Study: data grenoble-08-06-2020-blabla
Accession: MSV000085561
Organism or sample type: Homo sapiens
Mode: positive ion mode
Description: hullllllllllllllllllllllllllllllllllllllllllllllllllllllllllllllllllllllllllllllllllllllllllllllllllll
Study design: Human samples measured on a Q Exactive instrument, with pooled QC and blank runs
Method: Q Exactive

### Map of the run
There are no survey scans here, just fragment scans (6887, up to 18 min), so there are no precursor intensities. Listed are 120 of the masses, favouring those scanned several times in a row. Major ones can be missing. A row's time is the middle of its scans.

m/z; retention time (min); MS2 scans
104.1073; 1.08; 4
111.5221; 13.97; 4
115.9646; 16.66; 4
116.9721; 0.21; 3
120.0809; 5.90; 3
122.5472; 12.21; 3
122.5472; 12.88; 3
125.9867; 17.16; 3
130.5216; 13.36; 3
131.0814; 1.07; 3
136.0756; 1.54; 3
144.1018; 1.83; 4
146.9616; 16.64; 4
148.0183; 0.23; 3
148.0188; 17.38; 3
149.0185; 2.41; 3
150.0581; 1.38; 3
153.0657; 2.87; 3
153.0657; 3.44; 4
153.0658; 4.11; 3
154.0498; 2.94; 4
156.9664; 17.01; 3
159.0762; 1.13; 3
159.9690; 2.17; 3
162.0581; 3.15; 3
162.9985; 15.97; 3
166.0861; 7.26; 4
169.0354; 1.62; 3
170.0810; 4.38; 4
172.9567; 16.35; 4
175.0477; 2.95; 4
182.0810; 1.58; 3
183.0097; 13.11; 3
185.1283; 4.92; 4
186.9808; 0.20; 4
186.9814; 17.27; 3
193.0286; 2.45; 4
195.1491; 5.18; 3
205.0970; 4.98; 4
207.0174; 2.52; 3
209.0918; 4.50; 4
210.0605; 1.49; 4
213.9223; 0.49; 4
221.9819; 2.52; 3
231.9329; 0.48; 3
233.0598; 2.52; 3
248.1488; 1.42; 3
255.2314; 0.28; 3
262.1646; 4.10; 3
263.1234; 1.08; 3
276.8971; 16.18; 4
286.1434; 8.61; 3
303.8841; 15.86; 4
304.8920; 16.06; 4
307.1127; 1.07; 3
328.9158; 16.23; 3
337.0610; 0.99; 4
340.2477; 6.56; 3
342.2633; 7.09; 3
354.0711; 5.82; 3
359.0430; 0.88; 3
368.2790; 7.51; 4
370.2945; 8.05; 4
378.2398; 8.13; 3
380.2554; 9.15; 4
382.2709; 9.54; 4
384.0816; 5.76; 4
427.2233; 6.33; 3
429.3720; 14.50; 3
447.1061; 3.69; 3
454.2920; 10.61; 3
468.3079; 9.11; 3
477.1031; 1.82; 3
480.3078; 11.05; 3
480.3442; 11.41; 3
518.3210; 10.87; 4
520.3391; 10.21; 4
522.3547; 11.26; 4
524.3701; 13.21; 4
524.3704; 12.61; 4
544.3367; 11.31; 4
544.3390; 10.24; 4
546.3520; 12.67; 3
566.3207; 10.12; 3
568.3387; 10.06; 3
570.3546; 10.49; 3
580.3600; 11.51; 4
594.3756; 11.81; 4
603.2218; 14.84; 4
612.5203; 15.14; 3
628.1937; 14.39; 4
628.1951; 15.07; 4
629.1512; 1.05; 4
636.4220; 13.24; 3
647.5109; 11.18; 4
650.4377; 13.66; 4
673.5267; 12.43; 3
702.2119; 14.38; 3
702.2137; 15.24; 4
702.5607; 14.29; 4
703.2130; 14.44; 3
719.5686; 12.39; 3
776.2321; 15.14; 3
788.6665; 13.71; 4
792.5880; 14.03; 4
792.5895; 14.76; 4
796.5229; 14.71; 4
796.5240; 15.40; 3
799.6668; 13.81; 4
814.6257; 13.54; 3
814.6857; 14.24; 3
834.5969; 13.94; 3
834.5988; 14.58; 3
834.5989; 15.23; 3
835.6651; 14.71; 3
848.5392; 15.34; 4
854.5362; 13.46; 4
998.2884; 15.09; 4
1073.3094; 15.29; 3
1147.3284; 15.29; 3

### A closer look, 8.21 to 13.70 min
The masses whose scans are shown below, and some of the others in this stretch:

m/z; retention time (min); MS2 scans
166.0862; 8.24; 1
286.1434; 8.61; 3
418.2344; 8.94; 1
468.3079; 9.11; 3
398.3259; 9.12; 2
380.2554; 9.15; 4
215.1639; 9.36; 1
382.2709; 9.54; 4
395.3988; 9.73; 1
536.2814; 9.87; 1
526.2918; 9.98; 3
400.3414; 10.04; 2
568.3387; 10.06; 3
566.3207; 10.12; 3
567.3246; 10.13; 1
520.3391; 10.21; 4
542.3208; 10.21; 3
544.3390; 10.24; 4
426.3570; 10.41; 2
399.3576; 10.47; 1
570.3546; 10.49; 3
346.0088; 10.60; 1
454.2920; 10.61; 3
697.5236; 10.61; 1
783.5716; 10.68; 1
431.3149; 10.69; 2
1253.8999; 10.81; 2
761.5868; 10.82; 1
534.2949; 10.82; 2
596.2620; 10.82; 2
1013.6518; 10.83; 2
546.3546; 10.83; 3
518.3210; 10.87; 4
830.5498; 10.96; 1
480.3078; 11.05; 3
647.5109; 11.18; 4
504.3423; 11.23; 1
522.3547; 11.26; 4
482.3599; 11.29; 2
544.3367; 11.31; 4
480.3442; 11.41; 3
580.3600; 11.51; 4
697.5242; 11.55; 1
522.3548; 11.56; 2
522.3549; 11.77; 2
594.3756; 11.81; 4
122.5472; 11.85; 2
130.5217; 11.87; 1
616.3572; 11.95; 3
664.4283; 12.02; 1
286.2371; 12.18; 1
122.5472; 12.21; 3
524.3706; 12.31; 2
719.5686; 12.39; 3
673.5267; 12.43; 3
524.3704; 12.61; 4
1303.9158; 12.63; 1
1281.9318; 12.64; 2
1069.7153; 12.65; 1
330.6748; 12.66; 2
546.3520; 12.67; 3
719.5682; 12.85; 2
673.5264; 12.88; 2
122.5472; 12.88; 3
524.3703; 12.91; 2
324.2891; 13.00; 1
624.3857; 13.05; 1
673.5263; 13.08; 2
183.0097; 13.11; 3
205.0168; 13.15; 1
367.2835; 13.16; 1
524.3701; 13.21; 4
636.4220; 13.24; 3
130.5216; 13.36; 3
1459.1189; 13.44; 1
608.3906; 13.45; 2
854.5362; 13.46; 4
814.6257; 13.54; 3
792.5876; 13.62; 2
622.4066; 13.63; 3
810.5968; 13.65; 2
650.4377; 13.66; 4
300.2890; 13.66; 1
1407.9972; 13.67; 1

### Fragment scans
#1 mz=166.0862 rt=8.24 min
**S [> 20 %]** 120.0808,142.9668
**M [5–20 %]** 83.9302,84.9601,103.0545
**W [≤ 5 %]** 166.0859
[M+H]+ of C9H11NO2, probably Phenylalanine, NC(Cc1ccccc1)C(=O)O. A better scan would help confirm this.
Annotated peaks:
  m/z 166.0859 C9H12NO2+ (precursor)
  m/z 120.0808 C8H10N+ phenylalanine immonium
  m/z 103.0545 C8H7+ (loss of CH5NO2)
Ranked candidates for C9H11NO2 [M+H]+:
  Phenylalanine, NC(Cc1ccccc1)C(=O)O: 0.81
  none of these: 0.19

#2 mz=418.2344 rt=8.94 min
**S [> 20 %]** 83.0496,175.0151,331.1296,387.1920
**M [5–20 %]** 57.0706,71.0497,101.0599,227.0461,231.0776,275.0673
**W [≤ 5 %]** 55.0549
Not annotated.

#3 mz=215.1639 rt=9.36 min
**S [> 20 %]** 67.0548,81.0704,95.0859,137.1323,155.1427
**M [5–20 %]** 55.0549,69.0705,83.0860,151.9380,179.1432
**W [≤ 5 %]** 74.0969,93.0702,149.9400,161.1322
Ion C12H23O3+, likely [M+H]+ of C12H22O3; structure open.
Annotated peaks:
  m/z 179.1432 C12H19O+ (loss of 2 H2O)
  m/z 161.1322 C12H17+ (loss of 3 H2O)
  m/z 155.1427 C10H19O+ (loss of C2H4O2)
  m/z 137.1323 C10H17+ (loss of C2H6O3)
  m/z 95.0859 C7H11+
  m/z 83.0860 C6H11+
  m/z 81.0704 C6H9+
  m/z 69.0705 C5H9+
  m/z 67.0548 C5H7+
  m/z 55.0549 C4H7+

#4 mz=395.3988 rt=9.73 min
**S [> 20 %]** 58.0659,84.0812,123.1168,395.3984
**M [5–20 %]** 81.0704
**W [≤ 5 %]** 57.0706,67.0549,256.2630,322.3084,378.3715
[M+H]+ of C25H50N2O; probably N-(2,2,6,6-tetramethylpiperidin-4-yl)hexadecanamide, CCCCCCCCCCCCCCCC(=O)NC1CC(C)(C)NC(C)(C)C1 or a near isomer.
Annotated peaks:
  m/z 395.3984 C25H51N2O+ (precursor)
  m/z 123.1168 C9H15+
  m/z 84.0812 C5H10N+
  m/z 81.0704 C6H9+
  m/z 58.0659 C3H8N+

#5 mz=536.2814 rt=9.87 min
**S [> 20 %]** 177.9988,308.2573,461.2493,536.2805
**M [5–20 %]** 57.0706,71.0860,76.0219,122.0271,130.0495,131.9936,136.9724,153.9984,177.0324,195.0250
No confident match or formula.

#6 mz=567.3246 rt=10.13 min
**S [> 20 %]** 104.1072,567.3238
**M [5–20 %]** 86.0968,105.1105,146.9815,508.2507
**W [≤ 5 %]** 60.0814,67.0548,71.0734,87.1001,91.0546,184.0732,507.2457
No annotation.

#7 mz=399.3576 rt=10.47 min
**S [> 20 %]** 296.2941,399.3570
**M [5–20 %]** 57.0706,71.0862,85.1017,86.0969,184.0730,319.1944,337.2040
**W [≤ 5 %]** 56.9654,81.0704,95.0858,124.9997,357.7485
Composition C23H47N2O3+; not identified further.

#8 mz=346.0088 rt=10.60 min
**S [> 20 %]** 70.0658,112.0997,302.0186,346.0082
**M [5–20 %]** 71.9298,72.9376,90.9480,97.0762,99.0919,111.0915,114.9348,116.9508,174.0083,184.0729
Reads as iron adduct ion (FeC10H14N2O8+).

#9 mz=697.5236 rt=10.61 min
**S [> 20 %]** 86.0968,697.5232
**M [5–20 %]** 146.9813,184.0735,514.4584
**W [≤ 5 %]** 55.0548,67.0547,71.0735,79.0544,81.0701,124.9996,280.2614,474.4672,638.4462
Likely the lipid SM 32:1;O2 (C37H75N2O6P, [M+Na]+).
Annotated peaks:
  m/z 697.5232 C37H75N2NaO6P+ (precursor)
  m/z 280.2614 C16H35NNaO+
  m/z 86.0968 C5H12N+
  m/z 81.0701 C6H9+
  m/z 79.0544 C6H7+
  m/z 67.0547 C5H7+
  m/z 55.0548 C4H7+

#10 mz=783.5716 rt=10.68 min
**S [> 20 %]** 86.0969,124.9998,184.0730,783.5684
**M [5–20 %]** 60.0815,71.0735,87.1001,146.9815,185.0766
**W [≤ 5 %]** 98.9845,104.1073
Not annotated.

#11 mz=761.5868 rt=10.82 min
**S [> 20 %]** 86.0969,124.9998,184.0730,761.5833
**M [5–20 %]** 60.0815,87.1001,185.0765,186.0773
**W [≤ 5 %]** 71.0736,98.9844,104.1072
Ion formula probably C42H83NO8P+. The selected precursor is its M+1 isotope peak.

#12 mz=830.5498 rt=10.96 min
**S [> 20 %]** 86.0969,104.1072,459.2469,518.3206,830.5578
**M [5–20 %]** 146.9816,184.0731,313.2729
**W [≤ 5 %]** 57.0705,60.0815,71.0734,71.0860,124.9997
[M+Na]+ of C42H82NO11P; a weak lead is CCCCCCCCCCCCCCCC(=O)OCC(COP(=O)([O-])OCC[N+](C)(C)C)OC(=O)CCCCCCCC1OOC(CCCCCCCC)O1 or something close to it.
Annotated peaks:
  m/z 830.5578 C42H82NNaO11P+ (precursor)
  m/z 146.9816 C2H5NaO4P+
  m/z 104.1072 C5H14NO+
  m/z 86.0969 C5H12N+
  m/z 60.0815 C3H10N+
Ranked candidates for C42H82NO11P [M+Na]+:
  CCCCCCCCCCCCCCCC(=O)OCC(COP(=O)([O-])OCC[N+](C)(C)C)OC(=O)CCCCCCCC1OOC(CCCCCCCC)O1: 0.38
  none of these: 0.62

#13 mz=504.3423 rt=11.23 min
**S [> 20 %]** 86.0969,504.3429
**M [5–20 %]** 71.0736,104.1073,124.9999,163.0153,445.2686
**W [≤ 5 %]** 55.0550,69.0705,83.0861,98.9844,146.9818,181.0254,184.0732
A weak lead: LPC O-16:0, C24H52NO6P, [M+Na]+. Another ion of the same compound would help confirm this.
Annotated peaks:
  m/z 504.3429 C24H52NNaO6P+ (precursor)
  m/z 445.2686 C21H43NaO6P+ (loss of C3H9N)
  m/z 146.9818 C2H5NaO4P+
  m/z 104.1073 C5H14NO+
  m/z 86.0969 C5H12N+
  m/z 83.0861 C6H11+
  m/z 69.0705 C5H9+
  m/z 55.0550 C4H7+

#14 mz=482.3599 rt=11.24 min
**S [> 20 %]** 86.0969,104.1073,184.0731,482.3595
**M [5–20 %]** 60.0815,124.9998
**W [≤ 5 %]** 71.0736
Comes out with scan 13, and together they fit one molecule, C24H52NO6P, as [M+Na]+ there and [M+H]+ here. Lipid LPC O-16:0 (C24H52NO6P, [M+H]+), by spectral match.
Annotated peaks:
  m/z 482.3595 C24H53NO6P+ (precursor)
  m/z 184.0731 C5H15NO4P+
  m/z 124.9998 C2H6O4P+
  m/z 104.1073 C5H14NO+
  m/z 86.0969 C5H12N+
  m/z 60.0815 C3H10N+

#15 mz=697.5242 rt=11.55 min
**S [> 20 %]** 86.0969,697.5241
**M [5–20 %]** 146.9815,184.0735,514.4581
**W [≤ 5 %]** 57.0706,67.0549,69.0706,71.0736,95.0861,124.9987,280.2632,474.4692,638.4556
Ion C37H75N2NaO6P+, likely [M+Na]+ of C37H75N2O6P; structure open.
Annotated peaks:
  m/z 697.5241 C37H75N2NaO6P+ (precursor)
  m/z 638.4556 C34H66NNaO6P+ (loss of C3H9N)
  m/z 474.4692 C32H60NO+
  m/z 280.2632 C18H34NO+
  m/z 146.9815 C2H5NaO4P+
  m/z 124.9987 C4HN2O3+
  m/z 95.0861 C7H11+
  m/z 86.0969 C5H12N+
  m/z 69.0706 C5H9+
  m/z 67.0549 C5H7+
  m/z 57.0706 C4H9+

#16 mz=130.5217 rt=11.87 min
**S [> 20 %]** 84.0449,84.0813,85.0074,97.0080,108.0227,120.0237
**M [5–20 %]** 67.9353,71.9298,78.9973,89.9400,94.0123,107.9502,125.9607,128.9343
Unknown.

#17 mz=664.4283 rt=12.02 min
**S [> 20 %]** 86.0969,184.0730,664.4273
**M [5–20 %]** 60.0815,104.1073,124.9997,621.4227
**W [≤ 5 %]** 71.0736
Unassigned.

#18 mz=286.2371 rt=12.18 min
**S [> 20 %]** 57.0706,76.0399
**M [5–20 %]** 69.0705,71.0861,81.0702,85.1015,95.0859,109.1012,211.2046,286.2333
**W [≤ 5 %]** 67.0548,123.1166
Putatively Gly-C14:0 (C16H31NO3, [M+H]+): C(CCCCCC)CCCCCCC(=O)NCC(=O)O Branching and double-bond position are not determined by this spectrum.
Annotated peaks:
  m/z 123.1166 C9H15+
  m/z 109.1012 C8H13+
  m/z 95.0859 C7H11+
  m/z 85.1015 C6H13+
  m/z 81.0702 C6H9+
  m/z 76.0399 C2H6NO2+
  m/z 71.0861 C5H11+
  m/z 69.0705 C5H9+
  m/z 67.0548 C5H7+
  m/z 57.0706 C4H9+

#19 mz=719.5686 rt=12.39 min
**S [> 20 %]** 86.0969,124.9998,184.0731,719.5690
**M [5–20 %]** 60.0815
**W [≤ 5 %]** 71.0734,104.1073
Ion C39H80N2O7P+, likely [M+H]+ of C39H79N2O7P; structure open.
Annotated peaks:
  m/z 719.5690 C39H80N2O7P+ (precursor)
  m/z 184.0731 C5H15NO4P+
  m/z 124.9998 C2H6O4P+
  m/z 104.1073 C5H14NO+
  m/z 86.0969 C5H12N+
  m/z 60.0815 C3H10N+

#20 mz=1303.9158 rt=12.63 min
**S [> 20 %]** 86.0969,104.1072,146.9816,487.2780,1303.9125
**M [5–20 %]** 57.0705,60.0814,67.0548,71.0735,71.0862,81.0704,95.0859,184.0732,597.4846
Not annotated.

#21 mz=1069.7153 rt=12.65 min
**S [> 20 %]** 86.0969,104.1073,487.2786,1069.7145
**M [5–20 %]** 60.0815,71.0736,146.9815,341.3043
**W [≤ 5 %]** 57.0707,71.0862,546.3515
Composition C52H108N2NaO14P2+; not identified further. Likely class: Glycerophospholipids.
Annotated peaks:
  m/z 1069.7145 C52H108N2NaO14P2+ (precursor)
  m/z 146.9815 C2H5NaO4P+
  m/z 104.1073 C5H14NO+
  m/z 86.0969 C5H12N+
  m/z 60.0815 C3H10N+

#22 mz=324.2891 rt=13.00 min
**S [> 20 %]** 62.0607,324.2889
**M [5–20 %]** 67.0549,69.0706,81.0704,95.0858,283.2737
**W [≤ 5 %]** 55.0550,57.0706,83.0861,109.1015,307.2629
Lipid NAE 18:2 (C20H37NO2, [M+H]+); chains and positions are not fixed.
Annotated peaks:
  m/z 324.2889 C20H38NO2+ (precursor)
  m/z 109.1015 C8H13+
  m/z 95.0858 C7H11+
  m/z 81.0704 C6H9+
  m/z 69.0706 C5H9+
  m/z 67.0549 C5H7+
  m/z 62.0607 C2H8NO+
  m/z 55.0550 C4H7+

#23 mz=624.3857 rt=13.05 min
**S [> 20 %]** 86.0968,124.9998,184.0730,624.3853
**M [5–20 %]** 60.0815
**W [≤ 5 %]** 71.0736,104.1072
A weak lead: PC 22:1;O2, C30H58NO10P, [M+H]+.
Annotated peaks:
  m/z 624.3853 C30H59NO10P+ (precursor)
  m/z 184.0730 C5H15NO4P+
  m/z 124.9998 C2H6O4P+
  m/z 86.0968 C5H12N+
  m/z 60.0815 C3H10N+

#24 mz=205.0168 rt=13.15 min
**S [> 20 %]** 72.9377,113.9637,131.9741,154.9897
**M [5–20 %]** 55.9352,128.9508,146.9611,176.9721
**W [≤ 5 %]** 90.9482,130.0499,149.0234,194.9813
Likely inorganic or metal-containing ion.

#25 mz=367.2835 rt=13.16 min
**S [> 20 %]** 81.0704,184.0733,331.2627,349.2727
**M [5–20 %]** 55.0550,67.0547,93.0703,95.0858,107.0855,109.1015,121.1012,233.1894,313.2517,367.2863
Composition C22H39O4+; not identified further.
Annotated peaks:
  m/z 367.2863 C22H39O4+ (precursor)
  m/z 331.2627 C22H35O2+ (loss of 2 H2O)
  m/z 121.1012 C9H13+
  m/z 109.1015 C8H13+
  m/z 107.0855 C8H11+
  m/z 95.0858 C7H11+
  m/z 93.0703 C7H9+
  m/z 81.0704 C6H9+
  m/z 67.0547 C5H7+
  m/z 55.0550 C4H7+
Ranked candidates for C22H38O4 [M+H]+:
  7-[2-(3-hydroxydec-1-enyl)-5-oxocyclopentyl]heptanoic acid, CCCCCCCC(O)C=CC1CCC(=O)C1CCCCCCC(=O)O: 0.05
  CCCCCCCCC=CCC1C(O)CC(=O)C1CCCCCC(=O)O: 0.03
  CCCCCC(O)C=CC1CCC(=O)C1CCCCC(C)(C)CC(=O)O: 0.03
  none of these: 0.89

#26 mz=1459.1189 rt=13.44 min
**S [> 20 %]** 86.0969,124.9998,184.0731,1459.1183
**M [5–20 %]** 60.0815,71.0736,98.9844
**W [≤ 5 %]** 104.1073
Unassigned.

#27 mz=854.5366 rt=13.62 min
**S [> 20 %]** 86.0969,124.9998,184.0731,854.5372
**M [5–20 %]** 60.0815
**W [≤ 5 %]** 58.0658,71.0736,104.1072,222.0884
Unknown.

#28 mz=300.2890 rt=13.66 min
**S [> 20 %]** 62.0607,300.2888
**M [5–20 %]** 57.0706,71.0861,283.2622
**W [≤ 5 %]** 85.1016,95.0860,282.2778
Level 2: Palmitoylethanolamide | C18H37NO2 | [M+H]+ | CCCCCCCCCCCCCCCC(=O)NCCO Branching and double-bond position are not determined by this spectrum.
Annotated peaks:
  m/z 300.2888 C18H38NO2+ (precursor)
  m/z 95.0860 C7H11+
  m/z 85.1016 C6H13+
  m/z 71.0861 C5H11+
  m/z 62.0607 C2H8NO+
  m/z 57.0706 C4H9+

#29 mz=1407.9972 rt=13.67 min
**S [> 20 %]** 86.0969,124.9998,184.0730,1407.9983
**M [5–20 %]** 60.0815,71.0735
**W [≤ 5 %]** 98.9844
Unknown.

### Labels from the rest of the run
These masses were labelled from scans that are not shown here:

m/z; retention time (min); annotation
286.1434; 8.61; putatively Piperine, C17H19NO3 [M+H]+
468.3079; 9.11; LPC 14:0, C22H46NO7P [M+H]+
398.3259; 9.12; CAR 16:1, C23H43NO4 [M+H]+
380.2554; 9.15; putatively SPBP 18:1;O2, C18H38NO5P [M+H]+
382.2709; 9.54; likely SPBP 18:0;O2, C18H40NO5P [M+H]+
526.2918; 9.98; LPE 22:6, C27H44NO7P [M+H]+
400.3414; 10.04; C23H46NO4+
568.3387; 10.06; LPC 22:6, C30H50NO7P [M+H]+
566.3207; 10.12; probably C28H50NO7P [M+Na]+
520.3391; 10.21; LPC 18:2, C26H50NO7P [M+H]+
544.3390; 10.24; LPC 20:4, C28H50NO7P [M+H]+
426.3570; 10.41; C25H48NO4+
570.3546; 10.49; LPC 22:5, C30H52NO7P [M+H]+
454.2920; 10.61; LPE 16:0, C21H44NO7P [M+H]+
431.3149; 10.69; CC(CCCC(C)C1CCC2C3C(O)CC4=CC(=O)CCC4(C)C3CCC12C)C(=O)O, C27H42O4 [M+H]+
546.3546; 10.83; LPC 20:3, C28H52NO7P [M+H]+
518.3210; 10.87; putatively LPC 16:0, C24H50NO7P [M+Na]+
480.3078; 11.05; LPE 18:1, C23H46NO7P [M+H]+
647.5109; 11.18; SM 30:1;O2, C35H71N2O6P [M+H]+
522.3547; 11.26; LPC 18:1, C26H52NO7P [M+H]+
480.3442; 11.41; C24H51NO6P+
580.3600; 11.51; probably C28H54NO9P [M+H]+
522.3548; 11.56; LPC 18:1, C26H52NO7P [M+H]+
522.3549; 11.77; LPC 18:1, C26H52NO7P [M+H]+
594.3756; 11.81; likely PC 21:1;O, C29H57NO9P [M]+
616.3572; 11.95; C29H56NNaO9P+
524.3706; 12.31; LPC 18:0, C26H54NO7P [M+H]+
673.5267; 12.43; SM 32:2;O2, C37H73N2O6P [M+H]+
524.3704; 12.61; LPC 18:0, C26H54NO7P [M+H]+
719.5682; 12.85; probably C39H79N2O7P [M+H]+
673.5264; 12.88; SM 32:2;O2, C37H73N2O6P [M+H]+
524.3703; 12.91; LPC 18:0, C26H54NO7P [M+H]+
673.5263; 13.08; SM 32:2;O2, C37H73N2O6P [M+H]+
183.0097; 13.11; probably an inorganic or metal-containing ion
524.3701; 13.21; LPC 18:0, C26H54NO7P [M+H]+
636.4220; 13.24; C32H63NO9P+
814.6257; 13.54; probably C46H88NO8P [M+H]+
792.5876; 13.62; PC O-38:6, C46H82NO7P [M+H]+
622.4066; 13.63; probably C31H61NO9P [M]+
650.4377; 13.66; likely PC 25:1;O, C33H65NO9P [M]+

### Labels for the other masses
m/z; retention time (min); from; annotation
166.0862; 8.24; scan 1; likely Phenylalanine, C9H11NO2 [M+H]+
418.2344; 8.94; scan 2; unknown
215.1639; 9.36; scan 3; probably C12H22O3 [M+H]+
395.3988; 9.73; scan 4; likely N-(2,2,6,6-tetramethylpiperidin-4-yl)hexadecanamide or an isomer, C25H50N2O [M+H]+, usually a lab contaminant
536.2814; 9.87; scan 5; unknown
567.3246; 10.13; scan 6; unknown
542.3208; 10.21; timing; probably [M+Na]+ of the molecule that gives 520.3391 (LPC 18:2)
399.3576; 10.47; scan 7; probably C23H47N2O3+
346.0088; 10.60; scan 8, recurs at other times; probably an iron adduct ion (perhaps background, or a peak's tail)
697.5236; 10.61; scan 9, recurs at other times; likely SM 32:1;O2, C37H75N2O6P [M+Na]+ (perhaps background, or a peak's tail)
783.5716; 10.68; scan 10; unknown
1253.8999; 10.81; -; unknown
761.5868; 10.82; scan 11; perhaps an isotope peak of C42H83NO8P+
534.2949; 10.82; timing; probably [M+K]+ of the molecule that gives 518.3210 (putatively LPC 16:0)
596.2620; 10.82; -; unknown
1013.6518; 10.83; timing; probably [2M+Na]+ of the molecule that gives 518.3210 (putatively LPC 16:0)
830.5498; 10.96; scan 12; tentatively CCCCCCCCCCCCCCCC(=O)OCC(COP(=O)([O-])OCC[N+](C)(C)C)OC(=O)CCCCCCCC1OOC(CCCCCCCC)O1 or an isomer, C42H82NO11P [M+Na]+
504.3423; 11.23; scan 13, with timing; probably [M+Na]+ of the molecule that gives 482.3599 (putatively LPC O-16:0)
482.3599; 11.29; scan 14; putatively LPC O-16:0, C24H52NO6P [M+H]+
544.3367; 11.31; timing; probably [M+Na]+ of the molecule that gives 522.3547 (LPC 18:1)
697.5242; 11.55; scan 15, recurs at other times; probably C37H75N2O6P [M+Na]+ (perhaps background, or a peak's tail)
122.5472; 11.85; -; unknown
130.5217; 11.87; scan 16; unknown
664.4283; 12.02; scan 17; unknown
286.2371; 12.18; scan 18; putatively Gly-C14:0 or an isomer, C16H31NO3 [M+H]+
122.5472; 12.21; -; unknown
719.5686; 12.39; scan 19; probably C39H79N2O7P [M+H]+
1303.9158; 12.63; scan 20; unknown
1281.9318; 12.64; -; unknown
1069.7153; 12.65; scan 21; C52H108N2NaO14P2+
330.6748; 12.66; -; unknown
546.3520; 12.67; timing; probably [M+Na]+ of the molecule that gives 524.3704 (LPC 18:0)
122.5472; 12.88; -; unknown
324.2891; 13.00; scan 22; NAE 18:2, C20H37NO2 [M+H]+
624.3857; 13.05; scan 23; tentatively PC 22:1;O2, C30H58NO10P [M+H]+
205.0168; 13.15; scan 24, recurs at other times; probably an inorganic or metal-containing ion (perhaps background, or a peak's tail)
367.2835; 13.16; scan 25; C22H39O4+
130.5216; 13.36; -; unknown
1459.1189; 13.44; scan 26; unknown
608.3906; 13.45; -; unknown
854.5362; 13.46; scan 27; unknown
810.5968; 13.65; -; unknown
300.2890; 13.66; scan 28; putatively Palmitoylethanolamide or an isomer, C18H37NO2 [M+H]+
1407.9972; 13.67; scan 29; unknown

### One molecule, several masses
- At 10.21 min, 2 masses probably come from one molecule, LPC 18:2 (C26H50NO7P): 520.3391 [M+H]+ and 542.3208 [M+Na]+.
- At 10.87 min, 3 masses probably come from one molecule, putatively LPC 16:0 (C24H50NO7P): 518.3210 [M+Na]+, 534.2949 [M+K]+ and 1013.6518 [2M+Na]+.
- At 11.26 min, 2 masses probably come from one molecule, LPC 18:1 (C26H52NO7P): 522.3547 [M+H]+ and 544.3367 [M+Na]+.
- At 11.29 min, 2 masses probably come from one molecule, putatively LPC O-16:0 (C24H52NO6P): 482.3599 [M+H]+ and 504.3423 [M+Na]+.
- At 12.61 min, 2 masses probably come from one molecule, LPC 18:0 (C26H54NO7P): 524.3704 [M+H]+ and 546.3520 [M+Na]+.